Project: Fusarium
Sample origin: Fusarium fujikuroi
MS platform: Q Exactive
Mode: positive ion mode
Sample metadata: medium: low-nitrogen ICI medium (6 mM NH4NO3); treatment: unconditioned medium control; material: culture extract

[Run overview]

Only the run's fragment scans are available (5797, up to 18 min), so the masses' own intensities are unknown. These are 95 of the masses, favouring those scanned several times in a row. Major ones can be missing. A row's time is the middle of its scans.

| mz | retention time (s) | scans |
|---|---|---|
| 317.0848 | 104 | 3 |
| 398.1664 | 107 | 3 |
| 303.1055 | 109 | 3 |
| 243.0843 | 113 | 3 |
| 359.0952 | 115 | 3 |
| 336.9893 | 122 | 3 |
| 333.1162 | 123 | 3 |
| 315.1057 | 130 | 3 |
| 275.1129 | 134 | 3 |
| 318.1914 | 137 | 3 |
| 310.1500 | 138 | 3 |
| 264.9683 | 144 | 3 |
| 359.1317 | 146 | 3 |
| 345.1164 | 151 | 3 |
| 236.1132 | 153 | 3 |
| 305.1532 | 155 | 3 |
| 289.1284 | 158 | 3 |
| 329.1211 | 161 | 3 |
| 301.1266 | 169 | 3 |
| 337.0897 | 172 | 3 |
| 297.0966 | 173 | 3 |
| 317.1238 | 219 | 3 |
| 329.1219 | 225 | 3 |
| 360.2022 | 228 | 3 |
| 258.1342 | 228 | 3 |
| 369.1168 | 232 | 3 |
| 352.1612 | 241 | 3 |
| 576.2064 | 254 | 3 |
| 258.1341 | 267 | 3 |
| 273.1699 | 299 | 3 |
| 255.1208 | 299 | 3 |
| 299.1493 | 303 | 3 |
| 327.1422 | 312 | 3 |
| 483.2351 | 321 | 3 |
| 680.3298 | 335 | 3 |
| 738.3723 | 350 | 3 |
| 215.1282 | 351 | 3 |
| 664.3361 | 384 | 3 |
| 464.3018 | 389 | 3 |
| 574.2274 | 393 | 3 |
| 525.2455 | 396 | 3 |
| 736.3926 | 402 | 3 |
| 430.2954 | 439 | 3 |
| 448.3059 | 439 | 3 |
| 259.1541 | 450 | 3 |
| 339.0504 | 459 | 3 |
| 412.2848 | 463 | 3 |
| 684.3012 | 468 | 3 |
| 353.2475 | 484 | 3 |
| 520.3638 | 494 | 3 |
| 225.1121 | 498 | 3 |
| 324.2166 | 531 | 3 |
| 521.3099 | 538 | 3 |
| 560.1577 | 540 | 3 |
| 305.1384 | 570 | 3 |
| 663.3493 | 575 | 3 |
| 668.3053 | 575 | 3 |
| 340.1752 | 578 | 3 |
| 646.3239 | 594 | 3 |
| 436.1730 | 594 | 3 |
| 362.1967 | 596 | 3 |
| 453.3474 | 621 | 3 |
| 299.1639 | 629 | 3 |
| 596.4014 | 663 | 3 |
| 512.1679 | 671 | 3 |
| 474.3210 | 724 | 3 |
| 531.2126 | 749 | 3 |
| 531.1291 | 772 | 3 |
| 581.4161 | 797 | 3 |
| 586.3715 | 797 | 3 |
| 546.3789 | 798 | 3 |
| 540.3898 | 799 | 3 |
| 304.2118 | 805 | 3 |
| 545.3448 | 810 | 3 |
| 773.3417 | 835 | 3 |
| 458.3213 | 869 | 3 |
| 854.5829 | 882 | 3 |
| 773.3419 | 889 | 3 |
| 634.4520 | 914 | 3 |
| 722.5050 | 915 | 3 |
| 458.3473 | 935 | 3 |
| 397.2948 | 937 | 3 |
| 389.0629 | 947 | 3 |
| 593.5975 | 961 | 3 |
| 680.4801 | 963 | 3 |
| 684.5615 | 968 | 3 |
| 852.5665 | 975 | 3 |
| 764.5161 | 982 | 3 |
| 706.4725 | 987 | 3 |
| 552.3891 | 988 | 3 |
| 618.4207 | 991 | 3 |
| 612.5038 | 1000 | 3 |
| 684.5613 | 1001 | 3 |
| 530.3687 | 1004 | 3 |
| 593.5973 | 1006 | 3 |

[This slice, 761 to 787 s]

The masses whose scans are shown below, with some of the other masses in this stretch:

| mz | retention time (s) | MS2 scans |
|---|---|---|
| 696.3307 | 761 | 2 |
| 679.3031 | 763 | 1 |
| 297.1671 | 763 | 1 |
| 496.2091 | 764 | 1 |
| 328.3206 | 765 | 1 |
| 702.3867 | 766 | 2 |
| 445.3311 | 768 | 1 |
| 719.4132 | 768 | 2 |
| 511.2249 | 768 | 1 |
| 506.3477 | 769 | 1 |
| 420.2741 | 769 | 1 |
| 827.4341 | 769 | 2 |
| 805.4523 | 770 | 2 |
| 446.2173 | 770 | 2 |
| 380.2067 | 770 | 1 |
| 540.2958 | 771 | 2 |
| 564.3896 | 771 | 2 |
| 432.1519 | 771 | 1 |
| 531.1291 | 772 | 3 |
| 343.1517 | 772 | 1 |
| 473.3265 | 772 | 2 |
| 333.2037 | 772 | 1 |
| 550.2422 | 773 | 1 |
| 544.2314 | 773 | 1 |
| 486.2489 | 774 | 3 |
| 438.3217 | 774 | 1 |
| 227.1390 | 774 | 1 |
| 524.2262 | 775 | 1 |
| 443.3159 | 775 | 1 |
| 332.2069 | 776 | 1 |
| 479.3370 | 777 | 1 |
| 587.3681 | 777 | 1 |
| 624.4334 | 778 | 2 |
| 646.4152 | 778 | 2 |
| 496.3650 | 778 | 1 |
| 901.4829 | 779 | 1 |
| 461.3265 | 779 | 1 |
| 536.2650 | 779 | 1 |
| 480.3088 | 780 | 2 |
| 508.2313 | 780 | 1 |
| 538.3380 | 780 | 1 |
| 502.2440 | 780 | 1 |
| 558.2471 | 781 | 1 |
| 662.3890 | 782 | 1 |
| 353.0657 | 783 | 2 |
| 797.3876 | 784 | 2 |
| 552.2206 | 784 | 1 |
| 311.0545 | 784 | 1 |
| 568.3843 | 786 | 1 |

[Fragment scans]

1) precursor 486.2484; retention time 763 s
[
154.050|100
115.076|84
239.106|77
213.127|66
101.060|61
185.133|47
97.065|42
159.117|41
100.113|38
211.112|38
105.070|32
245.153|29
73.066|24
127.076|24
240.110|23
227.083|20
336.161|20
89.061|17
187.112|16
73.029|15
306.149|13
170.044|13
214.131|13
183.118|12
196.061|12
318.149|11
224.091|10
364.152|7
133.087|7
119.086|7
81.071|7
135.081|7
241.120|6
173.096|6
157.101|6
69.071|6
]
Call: Likely formula C27H35NO7 ([M+H]+, ion C27H36NO7+). Confidence 0.77.
Assigned peaks: 69.071 C5H9+; 73.029 C3H5O2+; 73.066 C4H9O+; 81.071 C6H9+; 97.065 C6H9O+; 100.113 C6H14N+; 101.060 C5H9O2+; 105.070 C8H9+; 115.076 C6H11O2+; 119.086 C9H11+; 127.076 C7H11O2+; 135.081 C9H11O+; 154.050 C7H8NO3+; 157.101 C12H13+; 159.117 C12H15+; 170.044 C7H8NO4+; 173.096 C12H13O+; 183.118 C14H15+; 185.133 C14H17+; 187.112 C13H15O+; 196.061 C9H10NO4+; 211.112 C15H15O+; 213.127 C15H17O+; 224.091 C11H14NO4+; 239.106 C16H15O2+; 245.153 C16H21O2+; 306.149 C20H20NO2+; 336.161 C21H22NO3+

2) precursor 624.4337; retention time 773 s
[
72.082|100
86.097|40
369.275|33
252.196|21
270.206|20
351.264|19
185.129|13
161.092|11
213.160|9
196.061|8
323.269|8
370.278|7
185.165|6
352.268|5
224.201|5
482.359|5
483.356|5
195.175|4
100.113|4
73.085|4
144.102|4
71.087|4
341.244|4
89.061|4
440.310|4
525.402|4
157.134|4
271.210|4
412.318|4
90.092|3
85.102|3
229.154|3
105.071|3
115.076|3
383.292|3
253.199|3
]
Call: Tentative composition C32H58N5O7+. This scan alone may not settle the call. Confidence 0.59.
Assigned peaks: 71.087 C5H11+; 72.082 C4H10N+; 86.097 C5H12N+; 100.113 C6H14N+; 144.102 C7H14NO2+; 161.092 C6H13N2O3+; 185.129 C9H17N2O2+; 185.165 C10H21N2O+; 195.175 C13H23O+; 196.061 C9H10NO4+; 213.160 C11H21N2O2+; 224.201 C14H26NO+; 252.196 C15H26NO2+; 270.206 C15H28NO3+; 323.269 C19H35N2O2+; 351.264 C20H35N2O3+; 369.275 C20H37N2O4+; 483.356 C25H47N4O5+

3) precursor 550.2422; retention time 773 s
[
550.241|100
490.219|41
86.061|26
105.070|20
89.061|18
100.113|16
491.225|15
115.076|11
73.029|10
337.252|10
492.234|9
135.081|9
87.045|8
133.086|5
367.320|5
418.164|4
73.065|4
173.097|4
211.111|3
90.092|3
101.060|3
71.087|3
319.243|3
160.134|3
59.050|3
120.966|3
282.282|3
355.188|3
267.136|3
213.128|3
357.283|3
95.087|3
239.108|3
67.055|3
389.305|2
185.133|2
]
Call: Small ions: 105.070 C8H9+, 101.060 C5H9O2+, 100.113 C6H14N+, 95.087 C7H11+, 90.092 C4H12NO+, 89.061 C4H9O2+, 87.045 C4H7O2+, 86.061 C4H8NO+, 73.065 C4H9O+, 73.029 C3H5O2+, 71.087 C5H11+, 59.050 C3H7O+. Possible markers: 89.061 (polyethylene glycol unit).

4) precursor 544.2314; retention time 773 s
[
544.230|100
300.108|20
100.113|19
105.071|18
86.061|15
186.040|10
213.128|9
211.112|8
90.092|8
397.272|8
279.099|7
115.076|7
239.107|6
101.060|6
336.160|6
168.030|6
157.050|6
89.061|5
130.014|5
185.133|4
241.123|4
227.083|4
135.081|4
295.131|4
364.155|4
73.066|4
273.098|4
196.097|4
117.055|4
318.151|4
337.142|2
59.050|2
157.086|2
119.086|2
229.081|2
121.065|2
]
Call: Small ions: 119.086 C9H11+, 117.055 C5H9O3+, 115.076 C6H11O2+, 105.071 C8H9+, 101.060 C5H9O2+, 100.113 C6H14N+, 90.092 C4H12NO+, 89.061 C4H9O2+, 86.061 C4H8NO+, 73.066 C4H9O+, 59.050 C3H7O+. Possible markers: 89.061 (polyethylene glycol unit).

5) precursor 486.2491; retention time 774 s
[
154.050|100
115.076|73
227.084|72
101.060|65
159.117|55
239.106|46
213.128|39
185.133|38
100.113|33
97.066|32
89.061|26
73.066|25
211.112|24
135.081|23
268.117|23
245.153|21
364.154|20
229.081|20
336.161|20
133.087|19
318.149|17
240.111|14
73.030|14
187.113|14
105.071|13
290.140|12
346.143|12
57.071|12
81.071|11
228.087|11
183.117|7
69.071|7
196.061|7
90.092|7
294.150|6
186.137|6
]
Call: Likely formula C27H35NO7 ([M+H]+, ion C27H36NO7+). Confidence 0.77.
Assigned peaks: 69.071 C5H9+; 73.030 C3H5O2+; 73.066 C4H9O+; 81.071 C6H9+; 90.092 C4H12NO+; 97.066 C6H9O+; 100.113 C6H14N+; 101.060 C5H9O2+; 105.071 C8H9+; 115.076 C6H11O2+; 135.081 C9H11O+; 154.050 C7H8NO3+; 159.117 C12H15+; 183.117 C14H15+; 185.133 C14H17+; 187.113 C13H15O+; 196.061 C9H10NO4+; 211.112 C15H15O+; 213.128 C15H17O+; 239.106 C16H15O2+; 245.153 C16H21O2+; 290.140 C16H20NO4+; 294.150 C19H20NO2+; 336.161 C21H22NO3+; 346.143 C19H22O6+•; 364.154 C19H24O7+•

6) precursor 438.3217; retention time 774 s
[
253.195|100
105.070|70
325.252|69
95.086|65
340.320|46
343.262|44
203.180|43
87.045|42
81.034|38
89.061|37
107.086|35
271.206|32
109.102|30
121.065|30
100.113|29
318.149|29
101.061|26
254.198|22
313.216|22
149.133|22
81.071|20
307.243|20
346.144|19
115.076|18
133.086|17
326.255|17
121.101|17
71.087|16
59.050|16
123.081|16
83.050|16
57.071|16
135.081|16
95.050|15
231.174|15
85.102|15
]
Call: Tentative composition C25H44NO5+. Confidence 0.65.
Assigned peaks: 57.071 C4H9+; 59.050 C3H7O+; 71.087 C5H11+; 81.034 C5H5O+; 81.071 C6H9+; 83.050 C5H7O+; 85.102 C6H13+; 87.045 C4H7O2+; 95.050 C6H7O+; 95.086 C7H11+; 101.061 C5H9O2+; 105.070 C8H9+; 107.086 C8H11+; 109.102 C8H13+; 115.076 C6H11O2+; 121.065 C8H9O+; 121.101 C9H13+; 123.081 C8H11O+; 135.081 C9H11O+; 149.133 C11H17+; 203.180 C15H23+; 231.174 C16H23O+; 307.243 C23H31+; 325.252 C23H33O+; 340.320 C21H42NO2+ (C4H2O3 lost)

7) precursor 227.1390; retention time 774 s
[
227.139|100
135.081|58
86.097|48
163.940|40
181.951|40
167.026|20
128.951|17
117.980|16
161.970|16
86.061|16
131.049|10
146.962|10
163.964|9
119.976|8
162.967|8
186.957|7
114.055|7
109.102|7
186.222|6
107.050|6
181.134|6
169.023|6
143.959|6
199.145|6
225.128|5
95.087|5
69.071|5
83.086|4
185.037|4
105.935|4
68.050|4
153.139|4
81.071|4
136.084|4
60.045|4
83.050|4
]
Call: Likely formula C11H18N2O3 ([M+H]+, ion C11H19N2O3+).

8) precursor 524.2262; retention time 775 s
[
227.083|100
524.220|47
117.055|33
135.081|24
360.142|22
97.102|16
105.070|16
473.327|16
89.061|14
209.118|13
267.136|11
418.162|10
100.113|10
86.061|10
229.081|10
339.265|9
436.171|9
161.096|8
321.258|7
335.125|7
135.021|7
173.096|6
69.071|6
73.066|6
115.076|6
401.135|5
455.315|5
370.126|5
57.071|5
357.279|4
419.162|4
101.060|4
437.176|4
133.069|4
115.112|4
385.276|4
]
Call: Likely formula C27H35NO8 ([M+Na]+, ion C27H35NNaO8+). Another ion of the same compound would help confirm this. Confidence 0.80.
Assigned peaks: 57.071 C4H9+; 69.071 C5H9+; 73.066 C4H9O+; 86.061 C4H8NO+; 97.102 C7H13+; 100.113 C6H14N+; 101.060 C5H9O2+; 105.070 C8H9+; 115.076 C6H11O2+; 115.112 C7H15O+; 117.055 C5H9O3+; 135.081 C9H11O+; 161.096 C11H13O+; 173.096 C12H13O+; 209.118 C12H17O3+; 267.136 C16H20NaO2+; 335.125 C19H20NaO4+; 360.142 C17H23NNaO6+; 370.126 C18H21NNaO6+

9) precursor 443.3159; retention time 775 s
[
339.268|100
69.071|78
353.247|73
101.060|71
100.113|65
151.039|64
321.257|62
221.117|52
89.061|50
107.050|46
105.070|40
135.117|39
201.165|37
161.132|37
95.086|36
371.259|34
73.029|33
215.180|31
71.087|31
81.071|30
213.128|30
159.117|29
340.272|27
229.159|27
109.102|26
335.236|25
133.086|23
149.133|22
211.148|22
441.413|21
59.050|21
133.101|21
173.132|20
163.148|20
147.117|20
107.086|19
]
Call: Tentative composition C28H43O4+. Confidence 0.77.
Assigned peaks: 59.050 C3H7O+; 69.071 C5H9+; 71.087 C5H11+; 73.029 C3H5O2+; 81.071 C6H9+; 95.086 C7H11+; 101.060 C5H9O2+; 105.070 C8H9+; 107.050 C7H7O+; 107.086 C8H11+; 109.102 C8H13+; 133.101 C10H13+; 135.117 C10H15+; 147.117 C11H15+; 149.133 C11H17+; 151.039 C8H7O3+; 159.117 C12H15+; 161.132 C12H17+; 163.148 C12H19+; 173.132 C13H17+; 201.165 C15H21+; 211.148 C16H19+; 213.128 C15H17O+; 215.180 C16H23+; 229.159 C16H21O+; 321.257 C24H33+; 339.268 C24H35O+; 353.247 C24H33O2+ (C4H10O2 lost); 371.259 C24H35O3+ (C4H8O lost)

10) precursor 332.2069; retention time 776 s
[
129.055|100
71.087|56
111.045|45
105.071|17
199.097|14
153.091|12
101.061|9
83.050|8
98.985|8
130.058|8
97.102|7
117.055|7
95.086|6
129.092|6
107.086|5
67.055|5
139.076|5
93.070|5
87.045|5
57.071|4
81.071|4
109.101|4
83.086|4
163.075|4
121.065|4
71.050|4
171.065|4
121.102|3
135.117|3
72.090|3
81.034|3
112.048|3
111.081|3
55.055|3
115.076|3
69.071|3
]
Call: Likely formula C16H26O6 ([M+NH4]+, ion C16H30NO6+). Confidence 0.84.
Assigned peaks: 57.071 C4H9+; 67.055 C5H7+; 71.087 C5H11+; 81.071 C6H9+; 83.050 C5H7O+; 83.086 C6H11+; 87.045 C4H7O2+; 93.070 C7H9+; 95.086 C7H11+; 97.102 C7H13+; 101.061 C5H9O2+; 105.071 C8H9+; 107.086 C8H11+; 109.101 C8H13+; 111.045 C6H7O2+; 117.055 C5H9O3+; 129.055 C6H9O3+; 129.092 C7H13O2+; 139.076 C8H11O2+; 153.091 C9H13O2+; 199.097 C10H15O4+

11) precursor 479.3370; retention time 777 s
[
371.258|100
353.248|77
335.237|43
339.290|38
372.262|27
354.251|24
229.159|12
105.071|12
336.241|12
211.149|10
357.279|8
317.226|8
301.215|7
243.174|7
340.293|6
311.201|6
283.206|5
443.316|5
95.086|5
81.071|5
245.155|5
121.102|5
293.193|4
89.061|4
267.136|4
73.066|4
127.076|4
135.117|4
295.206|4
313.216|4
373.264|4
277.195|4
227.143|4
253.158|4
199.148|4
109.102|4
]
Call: Likely formula C28H46O6 ([M+H]+, ion C28H47O6+). Some main peaks are unassigned, so the spectrum may be mixed.

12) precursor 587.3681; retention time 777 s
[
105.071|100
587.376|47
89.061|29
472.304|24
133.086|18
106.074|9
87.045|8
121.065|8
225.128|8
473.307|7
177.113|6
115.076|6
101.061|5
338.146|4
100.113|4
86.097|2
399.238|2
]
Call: Small ions: 115.076 C6H11O2+, 105.071 C8H9+, 101.061 C5H9O2+, 89.061 C4H9O2+, 87.045 C4H7O2+. Possible markers: 89.061 (polyethylene glycol unit).

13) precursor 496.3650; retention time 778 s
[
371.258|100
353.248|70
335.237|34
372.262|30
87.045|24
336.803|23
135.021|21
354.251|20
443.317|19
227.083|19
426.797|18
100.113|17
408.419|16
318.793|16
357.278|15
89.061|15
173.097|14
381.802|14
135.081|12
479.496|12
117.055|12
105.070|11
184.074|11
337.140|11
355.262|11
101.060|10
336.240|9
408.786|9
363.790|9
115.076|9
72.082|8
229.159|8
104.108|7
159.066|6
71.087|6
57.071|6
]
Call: Appears at about the same time as scan 11, and the two masses fit one molecule, C28H46O6, as [M+H]+ there and [M+NH4]+ here. From this scan alone: Small ions: 117.055 C5H9O3+, 115.076 C6H11O2+, 105.070 C8H9+, 104.108 C5H14NO+, 101.060 C5H9O2+, 100.113 C6H14N+, 89.061 C4H9O2+, 87.045 C4H7O2+, 72.082 C4H10N+, 71.087 C5H11+, 57.071 C4H9+.

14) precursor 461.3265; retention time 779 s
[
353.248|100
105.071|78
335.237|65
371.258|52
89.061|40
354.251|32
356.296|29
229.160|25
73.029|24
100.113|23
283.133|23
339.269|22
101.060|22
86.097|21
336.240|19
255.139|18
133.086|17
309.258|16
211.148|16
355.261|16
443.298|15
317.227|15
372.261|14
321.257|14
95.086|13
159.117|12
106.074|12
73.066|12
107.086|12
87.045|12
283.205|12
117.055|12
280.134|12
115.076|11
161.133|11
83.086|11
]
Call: Small ions: 161.133 C12H17+, 159.117 C12H15+, 117.055 C5H9O3+, 107.086 C8H11+, 105.071 C8H9+, 101.060 C5H9O2+, 100.113 C6H14N+, 95.086 C7H11+, 89.061 C4H9O2+, 87.045 C4H7O2+, 86.097 C5H12N+, 83.086 C6H11+, 73.066 C4H9O+, 73.029 C3H5O2+. Possible markers: 89.061 (polyethylene glycol unit), 86.097 (leucine or isoleucine immonium).

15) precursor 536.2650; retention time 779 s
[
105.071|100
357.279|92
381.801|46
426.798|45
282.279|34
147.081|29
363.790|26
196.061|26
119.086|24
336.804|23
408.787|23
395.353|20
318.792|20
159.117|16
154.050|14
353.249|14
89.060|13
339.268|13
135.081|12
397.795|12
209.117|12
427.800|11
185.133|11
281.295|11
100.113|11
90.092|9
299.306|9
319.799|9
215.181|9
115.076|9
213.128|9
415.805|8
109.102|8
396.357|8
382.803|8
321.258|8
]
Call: Tentative composition C26H43NNaO7S+. This spectrum alone may not be enough to confirm it. Confidence 0.76.
Assigned peaks: 90.092 C4H12NO+; 100.113 C6H14N+; 105.071 C8H9+; 109.102 C8H13+; 115.076 C6H11O2+; 119.086 C9H11+; 135.081 C9H11O+; 147.081 C10H11O+; 154.050 C7H8NO3+; 159.117 C12H15+; 185.133 C14H17+; 196.061 C9H10NO4+; 209.117 C12H17O3+; 215.181 C16H23+; 282.279 C18H36NO+

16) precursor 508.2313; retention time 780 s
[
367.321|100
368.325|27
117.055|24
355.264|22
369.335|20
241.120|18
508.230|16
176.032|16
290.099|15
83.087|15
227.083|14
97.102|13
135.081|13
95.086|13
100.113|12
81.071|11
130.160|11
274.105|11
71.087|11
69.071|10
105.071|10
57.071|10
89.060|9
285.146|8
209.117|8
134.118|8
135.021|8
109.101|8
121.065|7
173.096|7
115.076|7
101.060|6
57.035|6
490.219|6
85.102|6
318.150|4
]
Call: Tentative composition C27H35NNaO7+. Another ion of the same compound would help confirm this. Confidence 0.64.
Assigned peaks: 57.035 C3H5O+; 57.071 C4H9+; 69.071 C5H9+; 71.087 C5H11+; 81.071 C6H9+; 83.087 C6H11+; 85.102 C6H13+; 95.086 C7H11+; 97.102 C7H13+; 100.113 C6H14N+; 101.060 C5H9O2+; 105.071 C8H9+; 109.101 C8H13+; 115.076 C6H11O2+; 117.055 C5H9O3+; 121.065 C8H9O+; 130.160 C8H20N+; 134.118 C6H16NO2+; 135.081 C9H11O+; 173.096 C12H13O+; 176.032 C7H7NNaO3+; 209.117 C12H17O3+; 241.120 C14H18NaO2+; 274.105 C13H17NNaO4+; 285.146 C16H22NaO3+; 290.099 C13H17NNaO5+; 355.264 C24H35O2+; 508.230 C27H35NNaO7+ (precursor)

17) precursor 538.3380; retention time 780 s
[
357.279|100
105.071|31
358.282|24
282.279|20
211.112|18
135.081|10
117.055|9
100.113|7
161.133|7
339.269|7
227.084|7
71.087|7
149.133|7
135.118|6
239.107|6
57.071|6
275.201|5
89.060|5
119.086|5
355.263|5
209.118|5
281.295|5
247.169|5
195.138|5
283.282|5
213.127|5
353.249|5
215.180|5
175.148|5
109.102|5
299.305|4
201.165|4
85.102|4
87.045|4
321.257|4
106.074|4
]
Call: Tentative composition C29H48NO8+. Another ion of the same compound would help confirm this. Confidence 0.60.
Assigned peaks: 57.071 C4H9+; 71.087 C5H11+; 85.102 C6H13+; 87.045 C4H7O2+; 100.113 C6H14N+; 105.071 C8H9+; 109.102 C8H13+; 117.055 C5H9O3+; 119.086 C9H11+; 135.081 C9H11O+; 135.118 C10H15+; 149.133 C11H17+; 161.133 C12H17+; 175.148 C13H19+; 195.138 C12H19O2+; 201.165 C15H21+; 209.118 C12H17O3+; 211.112 C15H15O+; 213.127 C15H17O+; 215.180 C16H23+; 239.107 C16H15O2+; 247.169 C16H23O2+; 275.201 C18H27O2+; 282.279 C18H36NO+; 339.269 C24H35O+; 355.263 C24H35O2+; 357.279 C24H37O2+

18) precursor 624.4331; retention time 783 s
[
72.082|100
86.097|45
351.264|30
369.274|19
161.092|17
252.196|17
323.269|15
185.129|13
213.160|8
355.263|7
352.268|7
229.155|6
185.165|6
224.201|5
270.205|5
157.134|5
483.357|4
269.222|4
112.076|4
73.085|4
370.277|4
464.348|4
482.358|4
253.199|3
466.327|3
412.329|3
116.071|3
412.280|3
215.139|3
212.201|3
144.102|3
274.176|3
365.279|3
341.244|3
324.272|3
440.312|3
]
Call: Likely formula C32H57N5O7 ([M+H]+, ion C32H58N5O7+). This scan alone may not settle the call. Confidence 0.78.
Assigned peaks: 72.082 C4H10N+; 86.097 C5H12N+; 112.076 C6H10NO+; 157.134 C8H17N2O+; 161.092 C6H13N2O3+; 185.129 C9H17N2O2+; 185.165 C10H21N2O+; 213.160 C11H21N2O2+; 224.201 C14H26NO+; 229.155 C11H21N2O3+; 252.196 C15H26NO2+; 351.264 C20H35N2O3+; 355.263 C24H35O2+

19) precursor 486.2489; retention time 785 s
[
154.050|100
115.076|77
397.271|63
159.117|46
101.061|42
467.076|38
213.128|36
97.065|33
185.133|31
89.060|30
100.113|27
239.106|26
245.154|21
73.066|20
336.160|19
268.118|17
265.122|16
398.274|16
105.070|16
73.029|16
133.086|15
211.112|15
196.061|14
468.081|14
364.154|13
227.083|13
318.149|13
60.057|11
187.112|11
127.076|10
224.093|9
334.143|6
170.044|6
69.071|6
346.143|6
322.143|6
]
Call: Likely formula C27H35NO7 ([M+H]+, ion C27H36NO7+). Confidence 0.77.
Assigned peaks: 69.071 C5H9+; 73.029 C3H5O2+; 73.066 C4H9O+; 97.065 C6H9O+; 100.113 C6H14N+; 101.061 C5H9O2+; 105.070 C8H9+; 115.076 C6H11O2+; 127.076 C7H11O2+; 154.050 C7H8NO3+; 159.117 C12H15+; 170.044 C7H8NO4+; 185.133 C14H17+; 187.112 C13H15O+; 196.061 C9H10NO4+; 211.112 C15H15O+; 213.128 C15H17O+; 224.093 C11H14NO4+; 239.106 C16H15O2+; 245.154 C16H21O2+; 265.122 C18H17O2+; 268.118 C13H18NO5+; 336.160 C21H22NO3+; 364.154 C19H24O7+•

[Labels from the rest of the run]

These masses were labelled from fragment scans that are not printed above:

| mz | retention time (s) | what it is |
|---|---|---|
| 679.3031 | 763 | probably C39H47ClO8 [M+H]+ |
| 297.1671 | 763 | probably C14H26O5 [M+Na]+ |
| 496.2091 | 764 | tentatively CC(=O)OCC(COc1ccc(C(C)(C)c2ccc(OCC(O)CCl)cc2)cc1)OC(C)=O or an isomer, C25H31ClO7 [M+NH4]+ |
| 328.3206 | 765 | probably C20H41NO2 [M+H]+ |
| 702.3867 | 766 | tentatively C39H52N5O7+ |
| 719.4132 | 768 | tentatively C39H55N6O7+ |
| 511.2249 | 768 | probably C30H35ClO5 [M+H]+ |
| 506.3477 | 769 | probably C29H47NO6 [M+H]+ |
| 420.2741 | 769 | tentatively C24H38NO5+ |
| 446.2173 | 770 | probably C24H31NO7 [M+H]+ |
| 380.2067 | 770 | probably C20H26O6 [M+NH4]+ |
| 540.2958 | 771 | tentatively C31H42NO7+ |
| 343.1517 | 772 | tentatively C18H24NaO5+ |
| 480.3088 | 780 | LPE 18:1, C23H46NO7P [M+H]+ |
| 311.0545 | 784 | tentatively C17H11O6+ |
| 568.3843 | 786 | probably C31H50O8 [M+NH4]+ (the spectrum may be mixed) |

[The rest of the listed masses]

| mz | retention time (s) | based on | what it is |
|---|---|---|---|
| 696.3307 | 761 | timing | probably [M+NH4]+ of the molecule that gives 679.3031 (C39H47ClO8) |
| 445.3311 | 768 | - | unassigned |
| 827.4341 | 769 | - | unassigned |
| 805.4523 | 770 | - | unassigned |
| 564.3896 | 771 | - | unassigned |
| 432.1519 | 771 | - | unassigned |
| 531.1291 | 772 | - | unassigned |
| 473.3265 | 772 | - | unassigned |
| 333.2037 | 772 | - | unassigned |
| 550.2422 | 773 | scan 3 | unassigned |
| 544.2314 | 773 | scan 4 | unassigned |
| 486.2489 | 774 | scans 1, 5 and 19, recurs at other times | probably C27H35NO7 [M+H]+ (perhaps background, or a peak's tail) |
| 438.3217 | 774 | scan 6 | tentatively C25H44NO5+ |
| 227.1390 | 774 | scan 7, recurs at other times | probably C11H18N2O3 [M+H]+ (perhaps background, or a peak's tail) |
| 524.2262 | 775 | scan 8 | probably C27H35NO8 [M+Na]+ |
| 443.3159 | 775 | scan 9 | tentatively C28H43O4+ |
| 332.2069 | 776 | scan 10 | probably C16H26O6 [M+NH4]+ |
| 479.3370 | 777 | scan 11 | probably C28H46O6 [M+H]+ (the spectrum may be mixed) |
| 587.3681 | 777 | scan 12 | unassigned |
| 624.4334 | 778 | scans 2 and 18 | probably C32H57N5O7 [M+H]+ |
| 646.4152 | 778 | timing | probably [M+Na]+ of the molecule that gives 624.4334 (C32H57N5O7) |
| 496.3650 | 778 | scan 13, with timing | probably [M+NH4]+ of the molecule that gives 479.3370 (C28H46O6) |
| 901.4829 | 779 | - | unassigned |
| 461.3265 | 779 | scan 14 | unassigned |
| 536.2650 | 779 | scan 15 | tentatively C26H43NNaO7S+ |
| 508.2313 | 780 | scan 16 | tentatively C27H35NNaO7+ |
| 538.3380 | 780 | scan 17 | tentatively C29H48NO8+ |
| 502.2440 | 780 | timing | probably [M+H]+ of the molecule that gives 524.2262 (C27H35NO8) |
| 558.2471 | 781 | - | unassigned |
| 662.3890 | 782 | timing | probably [M+K]+ of the molecule that gives 624.4334 (C32H57N5O7) |
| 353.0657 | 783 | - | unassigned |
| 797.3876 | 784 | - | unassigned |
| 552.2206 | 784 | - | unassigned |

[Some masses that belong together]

- At 763 s, 2 masses probably come from one molecule, C39H47ClO8: 679.3031 [M+H]+ and 696.3307 [M+NH4]+.
- At 775 s, 2 masses probably come from one molecule, C27H35NO8: 524.2262 [M+Na]+ and 502.2440 [M+H]+.
- At 777 s, 2 masses probably come from one molecule, C28H46O6: 479.3370 [M+H]+ and 496.3650 [M+NH4]+.
- At 778 s, 3 masses probably come from one molecule, C32H57N5O7: 624.4334 [M+H]+, 646.4152 [M+Na]+ and 662.3890 [M+K]+.